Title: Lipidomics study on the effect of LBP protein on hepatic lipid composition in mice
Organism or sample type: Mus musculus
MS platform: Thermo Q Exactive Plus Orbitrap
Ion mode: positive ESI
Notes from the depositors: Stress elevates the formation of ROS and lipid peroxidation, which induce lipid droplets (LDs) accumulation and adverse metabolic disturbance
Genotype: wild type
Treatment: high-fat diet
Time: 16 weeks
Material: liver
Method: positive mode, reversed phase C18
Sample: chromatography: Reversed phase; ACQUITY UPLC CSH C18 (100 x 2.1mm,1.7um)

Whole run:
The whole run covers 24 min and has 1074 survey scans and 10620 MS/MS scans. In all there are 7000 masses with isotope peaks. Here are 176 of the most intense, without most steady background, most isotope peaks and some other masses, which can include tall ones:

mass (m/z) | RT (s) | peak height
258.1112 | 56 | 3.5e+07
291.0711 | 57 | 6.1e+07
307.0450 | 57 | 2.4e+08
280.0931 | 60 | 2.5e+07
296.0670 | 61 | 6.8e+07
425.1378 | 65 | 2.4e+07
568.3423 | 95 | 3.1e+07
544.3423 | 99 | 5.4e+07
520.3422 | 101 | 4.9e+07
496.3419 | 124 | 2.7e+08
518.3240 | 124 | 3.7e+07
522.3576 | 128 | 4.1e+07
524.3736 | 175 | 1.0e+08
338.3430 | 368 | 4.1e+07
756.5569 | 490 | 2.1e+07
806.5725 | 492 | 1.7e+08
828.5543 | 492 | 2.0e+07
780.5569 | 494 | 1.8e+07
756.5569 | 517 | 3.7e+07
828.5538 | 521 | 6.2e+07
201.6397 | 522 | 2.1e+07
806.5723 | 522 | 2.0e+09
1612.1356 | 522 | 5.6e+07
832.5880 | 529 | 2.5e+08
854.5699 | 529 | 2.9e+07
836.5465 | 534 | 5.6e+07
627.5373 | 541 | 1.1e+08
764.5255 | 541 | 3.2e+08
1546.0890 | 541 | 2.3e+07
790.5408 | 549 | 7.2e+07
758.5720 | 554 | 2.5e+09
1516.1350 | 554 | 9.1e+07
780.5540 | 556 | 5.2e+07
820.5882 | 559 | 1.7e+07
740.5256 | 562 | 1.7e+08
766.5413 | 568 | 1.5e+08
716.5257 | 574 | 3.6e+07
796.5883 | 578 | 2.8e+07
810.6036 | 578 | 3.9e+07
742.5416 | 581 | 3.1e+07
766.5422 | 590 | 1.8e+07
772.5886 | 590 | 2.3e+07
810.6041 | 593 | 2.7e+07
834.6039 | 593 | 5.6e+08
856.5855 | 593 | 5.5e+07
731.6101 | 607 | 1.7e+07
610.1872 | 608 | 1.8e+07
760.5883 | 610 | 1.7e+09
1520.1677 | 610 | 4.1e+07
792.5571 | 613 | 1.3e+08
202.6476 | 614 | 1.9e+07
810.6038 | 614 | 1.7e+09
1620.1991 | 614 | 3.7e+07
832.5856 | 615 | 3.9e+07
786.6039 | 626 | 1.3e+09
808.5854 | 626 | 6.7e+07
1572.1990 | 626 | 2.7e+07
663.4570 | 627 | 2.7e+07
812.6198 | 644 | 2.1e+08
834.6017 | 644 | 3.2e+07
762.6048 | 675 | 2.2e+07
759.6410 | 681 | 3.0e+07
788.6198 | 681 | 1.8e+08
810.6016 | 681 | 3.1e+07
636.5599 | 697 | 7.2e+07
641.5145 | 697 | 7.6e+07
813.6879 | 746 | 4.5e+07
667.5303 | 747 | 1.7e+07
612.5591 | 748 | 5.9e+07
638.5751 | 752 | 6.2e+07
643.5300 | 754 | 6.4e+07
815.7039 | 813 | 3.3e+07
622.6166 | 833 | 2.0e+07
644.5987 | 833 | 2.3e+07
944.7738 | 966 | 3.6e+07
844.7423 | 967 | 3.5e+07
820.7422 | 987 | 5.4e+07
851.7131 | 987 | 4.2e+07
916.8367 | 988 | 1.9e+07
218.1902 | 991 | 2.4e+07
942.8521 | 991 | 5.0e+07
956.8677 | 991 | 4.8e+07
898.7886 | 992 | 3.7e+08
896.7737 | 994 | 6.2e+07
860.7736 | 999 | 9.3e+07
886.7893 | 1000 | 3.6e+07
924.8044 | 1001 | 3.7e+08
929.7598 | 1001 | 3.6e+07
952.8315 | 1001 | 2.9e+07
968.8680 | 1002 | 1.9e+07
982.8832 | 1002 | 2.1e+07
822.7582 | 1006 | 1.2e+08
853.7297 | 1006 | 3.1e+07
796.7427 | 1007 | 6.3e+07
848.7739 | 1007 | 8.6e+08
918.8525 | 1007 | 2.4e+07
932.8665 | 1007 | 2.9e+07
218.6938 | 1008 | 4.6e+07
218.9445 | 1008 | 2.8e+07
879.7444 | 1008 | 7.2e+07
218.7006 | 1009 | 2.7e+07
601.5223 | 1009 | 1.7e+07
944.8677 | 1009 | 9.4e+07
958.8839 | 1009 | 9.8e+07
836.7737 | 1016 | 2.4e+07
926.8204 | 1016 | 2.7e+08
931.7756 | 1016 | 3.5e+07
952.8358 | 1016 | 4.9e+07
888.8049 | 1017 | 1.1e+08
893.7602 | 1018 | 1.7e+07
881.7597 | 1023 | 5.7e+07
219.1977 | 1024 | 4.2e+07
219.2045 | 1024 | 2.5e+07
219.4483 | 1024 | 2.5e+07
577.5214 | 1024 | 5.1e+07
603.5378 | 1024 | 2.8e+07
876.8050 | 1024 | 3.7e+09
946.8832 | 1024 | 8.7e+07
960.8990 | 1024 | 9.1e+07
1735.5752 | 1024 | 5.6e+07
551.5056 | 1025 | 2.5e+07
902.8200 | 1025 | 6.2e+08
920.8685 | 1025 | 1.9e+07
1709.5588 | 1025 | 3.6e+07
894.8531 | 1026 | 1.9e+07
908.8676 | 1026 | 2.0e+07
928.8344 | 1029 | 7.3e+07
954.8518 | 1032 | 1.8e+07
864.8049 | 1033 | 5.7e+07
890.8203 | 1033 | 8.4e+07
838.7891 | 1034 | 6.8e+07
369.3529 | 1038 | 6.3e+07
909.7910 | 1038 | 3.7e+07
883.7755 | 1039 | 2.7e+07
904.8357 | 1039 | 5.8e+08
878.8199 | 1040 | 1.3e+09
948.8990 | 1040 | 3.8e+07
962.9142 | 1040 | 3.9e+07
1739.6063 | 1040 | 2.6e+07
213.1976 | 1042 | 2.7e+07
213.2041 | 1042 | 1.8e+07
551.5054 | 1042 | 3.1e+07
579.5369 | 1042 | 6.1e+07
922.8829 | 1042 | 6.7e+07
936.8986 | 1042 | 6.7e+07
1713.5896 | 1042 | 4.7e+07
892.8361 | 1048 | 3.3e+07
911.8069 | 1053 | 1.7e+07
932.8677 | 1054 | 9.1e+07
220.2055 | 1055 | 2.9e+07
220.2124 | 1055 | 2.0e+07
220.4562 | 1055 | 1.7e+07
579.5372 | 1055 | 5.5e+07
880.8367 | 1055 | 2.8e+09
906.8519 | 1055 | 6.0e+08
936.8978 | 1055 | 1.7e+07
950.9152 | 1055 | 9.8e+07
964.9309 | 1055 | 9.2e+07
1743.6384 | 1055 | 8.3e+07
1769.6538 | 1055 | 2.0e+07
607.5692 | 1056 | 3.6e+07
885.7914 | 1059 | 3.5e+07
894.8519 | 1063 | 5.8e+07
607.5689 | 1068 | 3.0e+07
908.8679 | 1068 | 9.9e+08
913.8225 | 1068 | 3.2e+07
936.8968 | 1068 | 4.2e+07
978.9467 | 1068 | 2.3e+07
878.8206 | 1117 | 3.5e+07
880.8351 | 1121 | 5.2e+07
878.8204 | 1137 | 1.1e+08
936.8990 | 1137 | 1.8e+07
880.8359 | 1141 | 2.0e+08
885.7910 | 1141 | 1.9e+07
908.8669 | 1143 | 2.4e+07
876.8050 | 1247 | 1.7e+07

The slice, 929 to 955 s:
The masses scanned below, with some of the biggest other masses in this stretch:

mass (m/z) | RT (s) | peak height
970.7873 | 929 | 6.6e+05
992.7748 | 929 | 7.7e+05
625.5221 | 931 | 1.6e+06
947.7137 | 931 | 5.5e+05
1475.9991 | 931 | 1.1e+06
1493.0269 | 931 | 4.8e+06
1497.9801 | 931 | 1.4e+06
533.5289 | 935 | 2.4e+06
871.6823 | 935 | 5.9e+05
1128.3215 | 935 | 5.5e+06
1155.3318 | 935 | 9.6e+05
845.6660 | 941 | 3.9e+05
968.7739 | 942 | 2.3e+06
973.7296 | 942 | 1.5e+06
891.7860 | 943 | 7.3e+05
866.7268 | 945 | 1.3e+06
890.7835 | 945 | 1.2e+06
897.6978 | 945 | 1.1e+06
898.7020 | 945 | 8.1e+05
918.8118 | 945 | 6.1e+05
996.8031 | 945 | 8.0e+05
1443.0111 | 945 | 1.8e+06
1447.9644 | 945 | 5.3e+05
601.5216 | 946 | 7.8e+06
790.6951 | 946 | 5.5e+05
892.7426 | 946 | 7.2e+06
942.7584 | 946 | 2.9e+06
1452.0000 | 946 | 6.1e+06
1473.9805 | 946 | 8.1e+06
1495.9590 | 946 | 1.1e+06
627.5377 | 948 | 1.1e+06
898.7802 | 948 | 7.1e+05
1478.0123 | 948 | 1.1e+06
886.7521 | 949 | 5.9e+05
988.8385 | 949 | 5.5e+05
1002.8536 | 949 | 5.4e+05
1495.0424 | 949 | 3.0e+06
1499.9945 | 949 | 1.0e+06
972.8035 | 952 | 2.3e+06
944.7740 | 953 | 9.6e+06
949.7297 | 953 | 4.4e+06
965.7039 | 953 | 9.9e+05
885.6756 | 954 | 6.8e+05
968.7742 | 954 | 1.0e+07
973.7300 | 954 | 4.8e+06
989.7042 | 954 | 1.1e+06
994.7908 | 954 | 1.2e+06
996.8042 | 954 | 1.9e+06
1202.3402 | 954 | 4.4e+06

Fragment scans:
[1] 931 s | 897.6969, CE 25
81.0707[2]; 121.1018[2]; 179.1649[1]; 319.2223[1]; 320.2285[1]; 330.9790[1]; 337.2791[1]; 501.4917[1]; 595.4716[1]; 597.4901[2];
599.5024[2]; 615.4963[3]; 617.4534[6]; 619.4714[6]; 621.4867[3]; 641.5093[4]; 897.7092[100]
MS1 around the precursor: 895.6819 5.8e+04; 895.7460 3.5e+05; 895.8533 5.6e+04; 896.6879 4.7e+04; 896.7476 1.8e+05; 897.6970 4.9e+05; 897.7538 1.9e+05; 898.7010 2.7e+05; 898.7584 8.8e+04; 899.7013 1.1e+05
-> Composition C57H94NaO6+; not identified further. A better scan would help confirm this.

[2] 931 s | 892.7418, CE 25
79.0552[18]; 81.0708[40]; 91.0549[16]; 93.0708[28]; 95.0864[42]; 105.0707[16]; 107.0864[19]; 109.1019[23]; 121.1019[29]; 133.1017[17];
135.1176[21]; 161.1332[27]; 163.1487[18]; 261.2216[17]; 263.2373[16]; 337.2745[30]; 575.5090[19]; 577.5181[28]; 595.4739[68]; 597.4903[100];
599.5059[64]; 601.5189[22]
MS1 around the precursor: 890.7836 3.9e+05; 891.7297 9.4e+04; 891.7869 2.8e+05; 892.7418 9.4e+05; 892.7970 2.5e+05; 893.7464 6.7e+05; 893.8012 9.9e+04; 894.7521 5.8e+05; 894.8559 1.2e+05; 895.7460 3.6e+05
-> Peaks explained: 95.0864 C7H11+, 81.0708 C6H9+. Lipid: TG 54:8 (C57H94O6, [M+NH4]+). Only the total of carbons and double bonds is known.

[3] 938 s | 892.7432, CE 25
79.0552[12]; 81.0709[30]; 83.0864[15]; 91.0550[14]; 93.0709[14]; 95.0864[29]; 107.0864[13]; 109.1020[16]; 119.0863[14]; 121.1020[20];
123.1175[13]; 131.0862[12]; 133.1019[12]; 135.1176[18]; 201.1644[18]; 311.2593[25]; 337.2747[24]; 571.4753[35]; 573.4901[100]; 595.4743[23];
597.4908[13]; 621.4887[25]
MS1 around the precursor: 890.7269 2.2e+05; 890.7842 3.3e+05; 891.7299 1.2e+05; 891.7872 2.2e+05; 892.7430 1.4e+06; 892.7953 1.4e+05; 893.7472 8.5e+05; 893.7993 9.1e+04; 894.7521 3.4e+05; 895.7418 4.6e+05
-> Lipid: TG 54:8 (C57H94O6, [M+NH4]+).

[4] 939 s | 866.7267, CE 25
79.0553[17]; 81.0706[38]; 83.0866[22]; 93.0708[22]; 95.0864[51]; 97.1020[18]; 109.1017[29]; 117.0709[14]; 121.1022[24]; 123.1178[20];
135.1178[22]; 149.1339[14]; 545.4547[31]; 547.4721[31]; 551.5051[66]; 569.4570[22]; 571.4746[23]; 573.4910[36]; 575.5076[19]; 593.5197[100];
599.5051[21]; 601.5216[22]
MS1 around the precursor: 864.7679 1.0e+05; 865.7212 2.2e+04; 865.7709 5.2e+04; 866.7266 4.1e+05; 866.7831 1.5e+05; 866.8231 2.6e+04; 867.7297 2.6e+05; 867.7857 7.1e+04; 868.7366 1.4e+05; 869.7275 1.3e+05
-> Assigned ions: 593.5197 C37H69O5+, 95.0864 C7H11+. triacylglycerol; TG 52:7; C55H92O6; [M+NH4]+. Sum composition; the individual chains are not resolved.

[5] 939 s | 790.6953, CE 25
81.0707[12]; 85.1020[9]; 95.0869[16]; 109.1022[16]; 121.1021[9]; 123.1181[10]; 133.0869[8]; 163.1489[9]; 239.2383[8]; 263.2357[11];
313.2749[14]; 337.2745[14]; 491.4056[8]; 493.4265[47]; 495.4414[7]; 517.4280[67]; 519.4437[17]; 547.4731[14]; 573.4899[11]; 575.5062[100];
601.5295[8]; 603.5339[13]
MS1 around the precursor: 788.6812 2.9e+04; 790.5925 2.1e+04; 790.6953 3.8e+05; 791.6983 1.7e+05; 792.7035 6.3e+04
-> Assigned ions: 575.5062 C37H67O4+, 517.4280 C33H57O4+. Lipid: TG 46:3 (C49H88O6, [M+NH4]+).

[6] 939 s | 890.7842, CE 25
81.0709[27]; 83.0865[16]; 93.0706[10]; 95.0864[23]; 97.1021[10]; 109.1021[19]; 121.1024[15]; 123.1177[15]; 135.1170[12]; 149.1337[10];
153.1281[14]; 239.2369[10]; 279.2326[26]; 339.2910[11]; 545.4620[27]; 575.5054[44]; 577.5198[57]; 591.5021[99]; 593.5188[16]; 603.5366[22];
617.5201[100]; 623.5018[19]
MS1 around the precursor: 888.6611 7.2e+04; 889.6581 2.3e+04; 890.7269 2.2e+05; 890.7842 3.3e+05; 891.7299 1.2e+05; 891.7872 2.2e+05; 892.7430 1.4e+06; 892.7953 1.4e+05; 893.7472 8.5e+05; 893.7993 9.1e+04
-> Fragments: 617.5201 C39H69O5+, 591.5021 C37H67O5+, 81.0709 C6H9+. Ion formula probably C55H104NO7+.

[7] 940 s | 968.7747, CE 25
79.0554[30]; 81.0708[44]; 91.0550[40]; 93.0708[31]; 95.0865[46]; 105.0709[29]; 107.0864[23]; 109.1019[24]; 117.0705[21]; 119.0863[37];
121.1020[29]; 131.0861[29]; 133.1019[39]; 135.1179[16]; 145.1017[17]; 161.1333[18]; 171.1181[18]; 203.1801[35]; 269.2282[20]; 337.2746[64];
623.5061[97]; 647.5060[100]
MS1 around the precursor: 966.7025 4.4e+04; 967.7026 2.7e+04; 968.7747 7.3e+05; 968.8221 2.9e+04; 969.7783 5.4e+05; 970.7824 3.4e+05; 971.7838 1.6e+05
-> Fragments: 95.0865 C7H11+, 91.0550 C7H7+, 81.0708 C6H9+. [M+NH4]+ of TG 60:12, C63H98O6 (rule-based lipid annotation). Sum composition; the individual chains are not resolved.

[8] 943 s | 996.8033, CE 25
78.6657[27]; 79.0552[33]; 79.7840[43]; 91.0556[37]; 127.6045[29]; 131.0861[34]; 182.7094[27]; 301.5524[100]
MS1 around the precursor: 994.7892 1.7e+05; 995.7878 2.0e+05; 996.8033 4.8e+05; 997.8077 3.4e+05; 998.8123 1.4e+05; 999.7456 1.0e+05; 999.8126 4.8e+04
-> Composition C65H106NO6+; not identified further. A better scan would help confirm this. Some main peaks are unassigned, so the spectrum may be mixed.

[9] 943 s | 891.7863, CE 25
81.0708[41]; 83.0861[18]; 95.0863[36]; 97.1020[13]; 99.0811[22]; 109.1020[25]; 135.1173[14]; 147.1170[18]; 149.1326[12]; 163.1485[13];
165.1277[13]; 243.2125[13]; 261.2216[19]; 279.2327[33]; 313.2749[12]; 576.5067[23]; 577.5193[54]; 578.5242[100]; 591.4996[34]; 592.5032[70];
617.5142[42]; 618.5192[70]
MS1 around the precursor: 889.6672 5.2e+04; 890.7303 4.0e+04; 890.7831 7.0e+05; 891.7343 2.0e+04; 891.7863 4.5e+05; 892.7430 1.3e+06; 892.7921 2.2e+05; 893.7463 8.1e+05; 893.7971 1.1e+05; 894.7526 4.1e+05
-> Composition C55H104NO7+; not identified further. What was isolated is the M+1 isotope of that ion.

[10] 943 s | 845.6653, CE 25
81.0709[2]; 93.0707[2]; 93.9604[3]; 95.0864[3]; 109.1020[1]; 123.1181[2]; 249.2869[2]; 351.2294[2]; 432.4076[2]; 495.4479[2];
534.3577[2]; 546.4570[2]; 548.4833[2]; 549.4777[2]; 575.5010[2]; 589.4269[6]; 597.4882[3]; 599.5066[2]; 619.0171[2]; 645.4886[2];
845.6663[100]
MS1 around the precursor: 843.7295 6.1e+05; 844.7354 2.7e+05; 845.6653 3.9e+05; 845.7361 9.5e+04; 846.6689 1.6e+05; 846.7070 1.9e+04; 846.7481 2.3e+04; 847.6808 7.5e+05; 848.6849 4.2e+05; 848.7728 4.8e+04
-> Ion formula probably C53H90NaO6+. A better scan would help confirm this.

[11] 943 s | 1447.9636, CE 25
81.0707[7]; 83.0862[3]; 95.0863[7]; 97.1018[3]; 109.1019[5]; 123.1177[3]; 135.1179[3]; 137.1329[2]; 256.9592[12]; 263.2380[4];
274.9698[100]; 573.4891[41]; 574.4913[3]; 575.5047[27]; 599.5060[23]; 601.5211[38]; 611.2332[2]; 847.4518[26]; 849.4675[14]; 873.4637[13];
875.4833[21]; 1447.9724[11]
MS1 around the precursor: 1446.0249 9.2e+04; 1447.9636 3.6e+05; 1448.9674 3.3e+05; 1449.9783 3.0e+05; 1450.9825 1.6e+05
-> Fragment formulas: 109.1019 C8H13+, 95.0863 C7H11+, 81.0707 C6H9+. Ion formula probably C79H142NaO17P2+. Some main peaks are unassigned, so the spectrum may be mixed.

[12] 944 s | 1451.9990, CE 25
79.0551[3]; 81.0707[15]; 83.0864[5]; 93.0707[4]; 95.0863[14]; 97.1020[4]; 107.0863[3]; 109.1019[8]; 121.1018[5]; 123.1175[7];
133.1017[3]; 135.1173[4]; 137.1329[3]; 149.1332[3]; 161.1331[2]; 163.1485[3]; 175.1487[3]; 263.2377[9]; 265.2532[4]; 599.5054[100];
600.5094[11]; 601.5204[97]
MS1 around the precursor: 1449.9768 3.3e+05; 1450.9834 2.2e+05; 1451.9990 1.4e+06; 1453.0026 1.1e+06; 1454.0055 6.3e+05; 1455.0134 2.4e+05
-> Composition C81H145O17P2+; not identified further. Some main peaks are unassigned, so the spectrum may be mixed.

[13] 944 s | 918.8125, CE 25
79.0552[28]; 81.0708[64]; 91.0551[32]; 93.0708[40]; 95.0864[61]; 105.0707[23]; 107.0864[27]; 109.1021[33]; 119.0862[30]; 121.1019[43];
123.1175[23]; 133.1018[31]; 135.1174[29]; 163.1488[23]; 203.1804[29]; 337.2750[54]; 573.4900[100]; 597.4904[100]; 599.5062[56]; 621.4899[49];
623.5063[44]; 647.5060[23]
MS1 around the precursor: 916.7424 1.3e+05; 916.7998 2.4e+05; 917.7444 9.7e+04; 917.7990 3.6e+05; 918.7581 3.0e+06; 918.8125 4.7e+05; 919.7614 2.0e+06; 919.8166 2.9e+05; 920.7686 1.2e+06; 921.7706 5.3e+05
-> Peaks explained: 121.1019 C9H13+, 95.0864 C7H11+, 81.0708 C6H9+. Ion formula probably C57H108NO7+. The spectrum may be mixed.

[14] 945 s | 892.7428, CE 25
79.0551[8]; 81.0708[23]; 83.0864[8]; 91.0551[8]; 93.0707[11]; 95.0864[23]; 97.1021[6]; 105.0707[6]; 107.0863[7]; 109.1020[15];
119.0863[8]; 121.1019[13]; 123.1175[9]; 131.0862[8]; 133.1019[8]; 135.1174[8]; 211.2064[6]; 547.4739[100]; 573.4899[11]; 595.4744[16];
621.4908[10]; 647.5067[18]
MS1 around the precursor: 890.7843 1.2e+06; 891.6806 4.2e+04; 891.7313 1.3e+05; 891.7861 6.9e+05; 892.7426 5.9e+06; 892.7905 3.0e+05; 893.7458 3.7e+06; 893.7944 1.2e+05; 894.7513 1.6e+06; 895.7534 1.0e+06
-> Assigned product ions: 95.0864 C7H11+, 81.0708 C6H9+. triacylglycerol; TG 54:8; C57H94O6; [M+NH4]+.

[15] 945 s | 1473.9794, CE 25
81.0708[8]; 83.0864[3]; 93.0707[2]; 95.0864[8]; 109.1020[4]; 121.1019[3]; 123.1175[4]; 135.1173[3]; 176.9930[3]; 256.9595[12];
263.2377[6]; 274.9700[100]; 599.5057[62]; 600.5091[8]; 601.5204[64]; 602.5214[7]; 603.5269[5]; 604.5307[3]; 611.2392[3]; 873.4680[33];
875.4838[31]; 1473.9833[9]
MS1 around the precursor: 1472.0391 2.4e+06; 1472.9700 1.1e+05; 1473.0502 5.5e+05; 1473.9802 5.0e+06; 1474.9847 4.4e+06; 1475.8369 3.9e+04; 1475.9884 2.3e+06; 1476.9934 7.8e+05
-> Elutes with scan 12, and the two masses fit one molecule, C81H144O17P2, as [M+H]+ there and [M+Na]+ here. Likely the lipid CL 72:7 (C81H144O17P2, [M+Na]+). Some main peaks are unassigned, so the spectrum may be mixed.

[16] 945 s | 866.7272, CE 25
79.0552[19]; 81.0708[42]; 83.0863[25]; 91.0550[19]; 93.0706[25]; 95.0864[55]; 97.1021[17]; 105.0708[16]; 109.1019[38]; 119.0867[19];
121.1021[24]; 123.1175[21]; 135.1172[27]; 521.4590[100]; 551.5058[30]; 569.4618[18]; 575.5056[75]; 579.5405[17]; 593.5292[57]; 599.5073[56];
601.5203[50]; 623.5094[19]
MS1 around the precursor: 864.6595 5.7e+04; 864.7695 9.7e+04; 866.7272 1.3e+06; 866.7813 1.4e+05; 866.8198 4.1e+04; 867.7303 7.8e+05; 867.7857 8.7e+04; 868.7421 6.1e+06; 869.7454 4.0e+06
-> Assigned ions: 599.5073 C39H67O4+, 521.4590 C33H61O4+, 135.1172 C10H15+, 109.1019 C8H13+, 95.0864 C7H11+, 81.0708 C6H9+. Level 3: TG 52:7 | C55H92O6 | [M+NH4]+.

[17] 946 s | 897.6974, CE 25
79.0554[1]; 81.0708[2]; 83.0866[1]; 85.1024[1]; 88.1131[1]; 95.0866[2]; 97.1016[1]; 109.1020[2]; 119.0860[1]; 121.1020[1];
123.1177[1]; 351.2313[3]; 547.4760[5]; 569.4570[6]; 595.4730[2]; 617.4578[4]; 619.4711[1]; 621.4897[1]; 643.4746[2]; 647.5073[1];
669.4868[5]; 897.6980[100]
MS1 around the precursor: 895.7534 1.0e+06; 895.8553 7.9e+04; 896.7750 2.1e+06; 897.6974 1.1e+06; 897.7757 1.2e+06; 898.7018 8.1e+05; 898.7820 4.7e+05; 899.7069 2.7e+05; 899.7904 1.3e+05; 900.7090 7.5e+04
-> This mass peaks at the same time as that of scan 2, and together they fit one molecule, C57H94O6, as [M+NH4]+ there and [M+Na]+ here. So this ion is probably C57H94NaO6+.

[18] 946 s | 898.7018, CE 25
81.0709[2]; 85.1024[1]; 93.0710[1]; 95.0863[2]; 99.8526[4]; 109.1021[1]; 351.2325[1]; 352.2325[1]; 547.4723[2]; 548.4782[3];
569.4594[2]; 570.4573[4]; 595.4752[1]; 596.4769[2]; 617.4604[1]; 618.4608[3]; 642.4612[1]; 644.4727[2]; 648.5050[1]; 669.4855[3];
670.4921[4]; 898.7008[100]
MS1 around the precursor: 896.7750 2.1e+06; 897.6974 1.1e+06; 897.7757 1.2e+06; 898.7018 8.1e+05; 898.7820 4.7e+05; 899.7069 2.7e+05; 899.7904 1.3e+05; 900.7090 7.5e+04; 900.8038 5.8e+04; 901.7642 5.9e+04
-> Ion formula probably C57H94NaO6+. What was isolated is the M+1 isotope of that ion.

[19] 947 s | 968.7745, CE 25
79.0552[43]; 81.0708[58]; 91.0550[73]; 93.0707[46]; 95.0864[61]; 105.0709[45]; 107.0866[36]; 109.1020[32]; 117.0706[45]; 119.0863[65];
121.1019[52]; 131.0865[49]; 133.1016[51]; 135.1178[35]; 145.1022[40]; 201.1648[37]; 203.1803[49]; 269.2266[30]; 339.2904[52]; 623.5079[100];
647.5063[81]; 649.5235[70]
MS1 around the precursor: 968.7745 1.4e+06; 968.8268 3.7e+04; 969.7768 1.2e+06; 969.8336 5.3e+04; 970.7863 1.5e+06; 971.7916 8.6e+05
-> Fragment formulas: 623.5079 C41H67O4+, 91.0550 C7H7+. Ion formula probably C63H102NO6+.

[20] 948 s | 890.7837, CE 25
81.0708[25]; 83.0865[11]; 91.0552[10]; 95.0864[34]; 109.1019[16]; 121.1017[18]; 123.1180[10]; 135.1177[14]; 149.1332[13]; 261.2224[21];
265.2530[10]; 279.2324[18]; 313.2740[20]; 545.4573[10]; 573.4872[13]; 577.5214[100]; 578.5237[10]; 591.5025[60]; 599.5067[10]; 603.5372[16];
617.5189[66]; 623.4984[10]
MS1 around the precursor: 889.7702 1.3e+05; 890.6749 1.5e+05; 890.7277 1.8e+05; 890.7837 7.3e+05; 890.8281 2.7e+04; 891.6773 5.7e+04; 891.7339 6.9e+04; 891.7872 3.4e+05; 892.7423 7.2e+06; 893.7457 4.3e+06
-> Assigned product ions: 617.5189 C39H69O5+, 591.5025 C37H67O5+, 121.1017 C9H13+, 109.1019 C8H13+, 95.0864 C7H11+, 81.0708 C6H9+. Composition C55H104NO7+; not identified further.

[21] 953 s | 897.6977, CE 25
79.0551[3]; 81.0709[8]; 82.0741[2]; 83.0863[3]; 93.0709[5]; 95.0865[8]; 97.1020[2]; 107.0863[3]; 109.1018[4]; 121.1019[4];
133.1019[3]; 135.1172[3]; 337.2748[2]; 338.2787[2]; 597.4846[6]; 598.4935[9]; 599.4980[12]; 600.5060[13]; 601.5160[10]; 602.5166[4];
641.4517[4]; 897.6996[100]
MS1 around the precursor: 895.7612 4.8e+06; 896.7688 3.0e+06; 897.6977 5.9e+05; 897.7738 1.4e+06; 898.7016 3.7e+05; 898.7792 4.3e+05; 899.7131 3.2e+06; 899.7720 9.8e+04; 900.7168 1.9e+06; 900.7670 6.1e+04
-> This mass peaks at the same time as that of scan 2, and the two masses fit one molecule, C57H94O6, as [M+NH4]+ there and [M+Na]+ here. The ion is then C57H94NaO6+.

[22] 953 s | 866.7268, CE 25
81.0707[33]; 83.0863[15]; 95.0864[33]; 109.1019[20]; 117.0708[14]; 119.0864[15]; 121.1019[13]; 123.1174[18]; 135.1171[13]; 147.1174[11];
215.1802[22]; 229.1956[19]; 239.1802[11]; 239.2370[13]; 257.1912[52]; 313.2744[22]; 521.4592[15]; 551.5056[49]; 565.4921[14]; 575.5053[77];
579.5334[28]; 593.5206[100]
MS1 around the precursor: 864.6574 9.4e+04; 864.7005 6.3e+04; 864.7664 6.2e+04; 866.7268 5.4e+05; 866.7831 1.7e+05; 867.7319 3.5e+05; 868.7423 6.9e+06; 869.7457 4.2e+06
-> Assigned ions: 593.5206 C37H69O5+, 257.1912 C18H25O+, 95.0864 C7H11+, 81.0707 C6H9+. Ion C55H96NO6+, likely [M+NH4]+ of C55H92O6; structure open.

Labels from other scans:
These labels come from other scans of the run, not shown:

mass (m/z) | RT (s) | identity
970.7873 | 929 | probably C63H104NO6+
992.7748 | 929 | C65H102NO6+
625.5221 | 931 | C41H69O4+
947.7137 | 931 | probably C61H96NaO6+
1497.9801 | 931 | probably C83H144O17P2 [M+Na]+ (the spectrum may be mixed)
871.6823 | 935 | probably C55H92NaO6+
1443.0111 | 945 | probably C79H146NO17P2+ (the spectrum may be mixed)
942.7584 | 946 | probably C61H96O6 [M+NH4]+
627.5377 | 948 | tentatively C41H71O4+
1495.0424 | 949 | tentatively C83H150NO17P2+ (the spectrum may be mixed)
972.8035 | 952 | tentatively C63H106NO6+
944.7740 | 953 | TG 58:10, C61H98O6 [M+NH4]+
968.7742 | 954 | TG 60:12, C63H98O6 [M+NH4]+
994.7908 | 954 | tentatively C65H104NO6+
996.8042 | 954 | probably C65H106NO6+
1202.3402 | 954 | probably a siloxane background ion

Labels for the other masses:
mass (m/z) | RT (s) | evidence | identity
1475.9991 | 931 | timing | probably [M+H]+ of the molecule that gives 1497.9801 (C83H144O17P2)
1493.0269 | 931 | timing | probably [M+NH4]+ of the molecule that gives 1497.9801 (C83H144O17P2)
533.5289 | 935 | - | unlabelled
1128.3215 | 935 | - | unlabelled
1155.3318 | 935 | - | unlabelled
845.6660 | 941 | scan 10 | tentatively C53H90NaO6+
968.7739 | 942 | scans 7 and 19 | TG 60:12, C63H98O6 [M+NH4]+
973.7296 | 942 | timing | probably [M+Na]+ of the molecule that gives 968.7739 (TG 60:12)
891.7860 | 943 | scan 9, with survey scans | probably an isotope peak of 890.7835
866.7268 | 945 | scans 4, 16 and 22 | TG 52:7, C55H92O6 [M+NH4]+
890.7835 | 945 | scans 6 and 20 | tentatively C55H104NO7+
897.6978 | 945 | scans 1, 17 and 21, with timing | probably [M+Na]+ of the molecule that gives 892.7426 (TG 54:8)
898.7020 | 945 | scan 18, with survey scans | probably an isotope peak of 897.6978
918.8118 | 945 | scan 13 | tentatively C57H108NO7+ (the spectrum may be mixed)
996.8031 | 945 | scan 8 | probably C65H106NO6+ (the spectrum may be mixed)
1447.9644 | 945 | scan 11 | tentatively C79H142NaO17P2+ (the spectrum may be mixed)
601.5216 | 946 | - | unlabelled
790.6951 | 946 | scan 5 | TG 46:3, C49H88O6 [M+NH4]+
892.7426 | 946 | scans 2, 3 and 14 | TG 54:8, C57H94O6 [M+NH4]+
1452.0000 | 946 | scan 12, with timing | probably [M+H]+ of the molecule that gives 1473.9805 (likely CL 72:7)
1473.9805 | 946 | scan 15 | likely CL 72:7, C81H144O17P2 [M+Na]+ (the spectrum may be mixed)
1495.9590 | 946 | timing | probably [M+2Na-H]+ of the molecule that gives 1473.9805 (likely CL 72:7)
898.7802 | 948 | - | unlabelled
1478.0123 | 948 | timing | probably [M+H]+ of the molecule that gives 1495.0424 (tentatively C83H146O17P2)
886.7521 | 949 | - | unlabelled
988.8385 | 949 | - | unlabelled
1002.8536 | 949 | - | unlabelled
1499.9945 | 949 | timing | probably [M+Na]+ of the molecule that gives 1495.0424 (tentatively C83H146O17P2)
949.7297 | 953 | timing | probably [M+Na]+ of the molecule that gives 944.7740 (TG 58:10)
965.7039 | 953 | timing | probably [M+K]+ of the molecule that gives 944.7740 (TG 58:10)
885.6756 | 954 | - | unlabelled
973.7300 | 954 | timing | probably [M+Na]+ of the molecule that gives 968.7742 (TG 60:12)
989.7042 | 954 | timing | probably [M+K]+ of the molecule that gives 968.7742 (TG 60:12)

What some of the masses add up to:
- At 931 s, 3 masses probably come from one molecule, C83H144O17P2: 1497.9801 [M+Na]+, 1475.9991 [M+H]+ and 1493.0269 [M+NH4]+.
- At 942 s, 2 masses probably come from one molecule, TG 60:12 (C63H98O6): 968.7739 [M+NH4]+ and 973.7296 [M+Na]+.
- At 946 s, 3 masses probably come from one molecule, likely CL 72:7 (C81H144O17P2): 1473.9805 [M+Na]+, 1452.0000 [M+H]+ and 1495.9590 [M+2Na-H]+.
- At 946 s, 2 masses probably come from one molecule, TG 54:8 (C57H94O6): 892.7426 [M+NH4]+ and 897.6978 [M+Na]+.
- At 949 s, 3 masses probably come from one molecule, C83H146O17P2: 1495.0424 [M+NH4]+, 1478.0123 [M+H]+ and 1499.9945 [M+Na]+.
- At 953 s, 3 masses probably come from one molecule, TG 58:10 (C61H98O6): 944.7740 [M+NH4]+, 949.7297 [M+Na]+ and 965.7039 [M+K]+.
- At 954 s, 3 masses probably come from one molecule, TG 60:12 (C63H98O6): 968.7742 [M+NH4]+, 973.7300 [M+Na]+ and 989.7042 [M+K]+.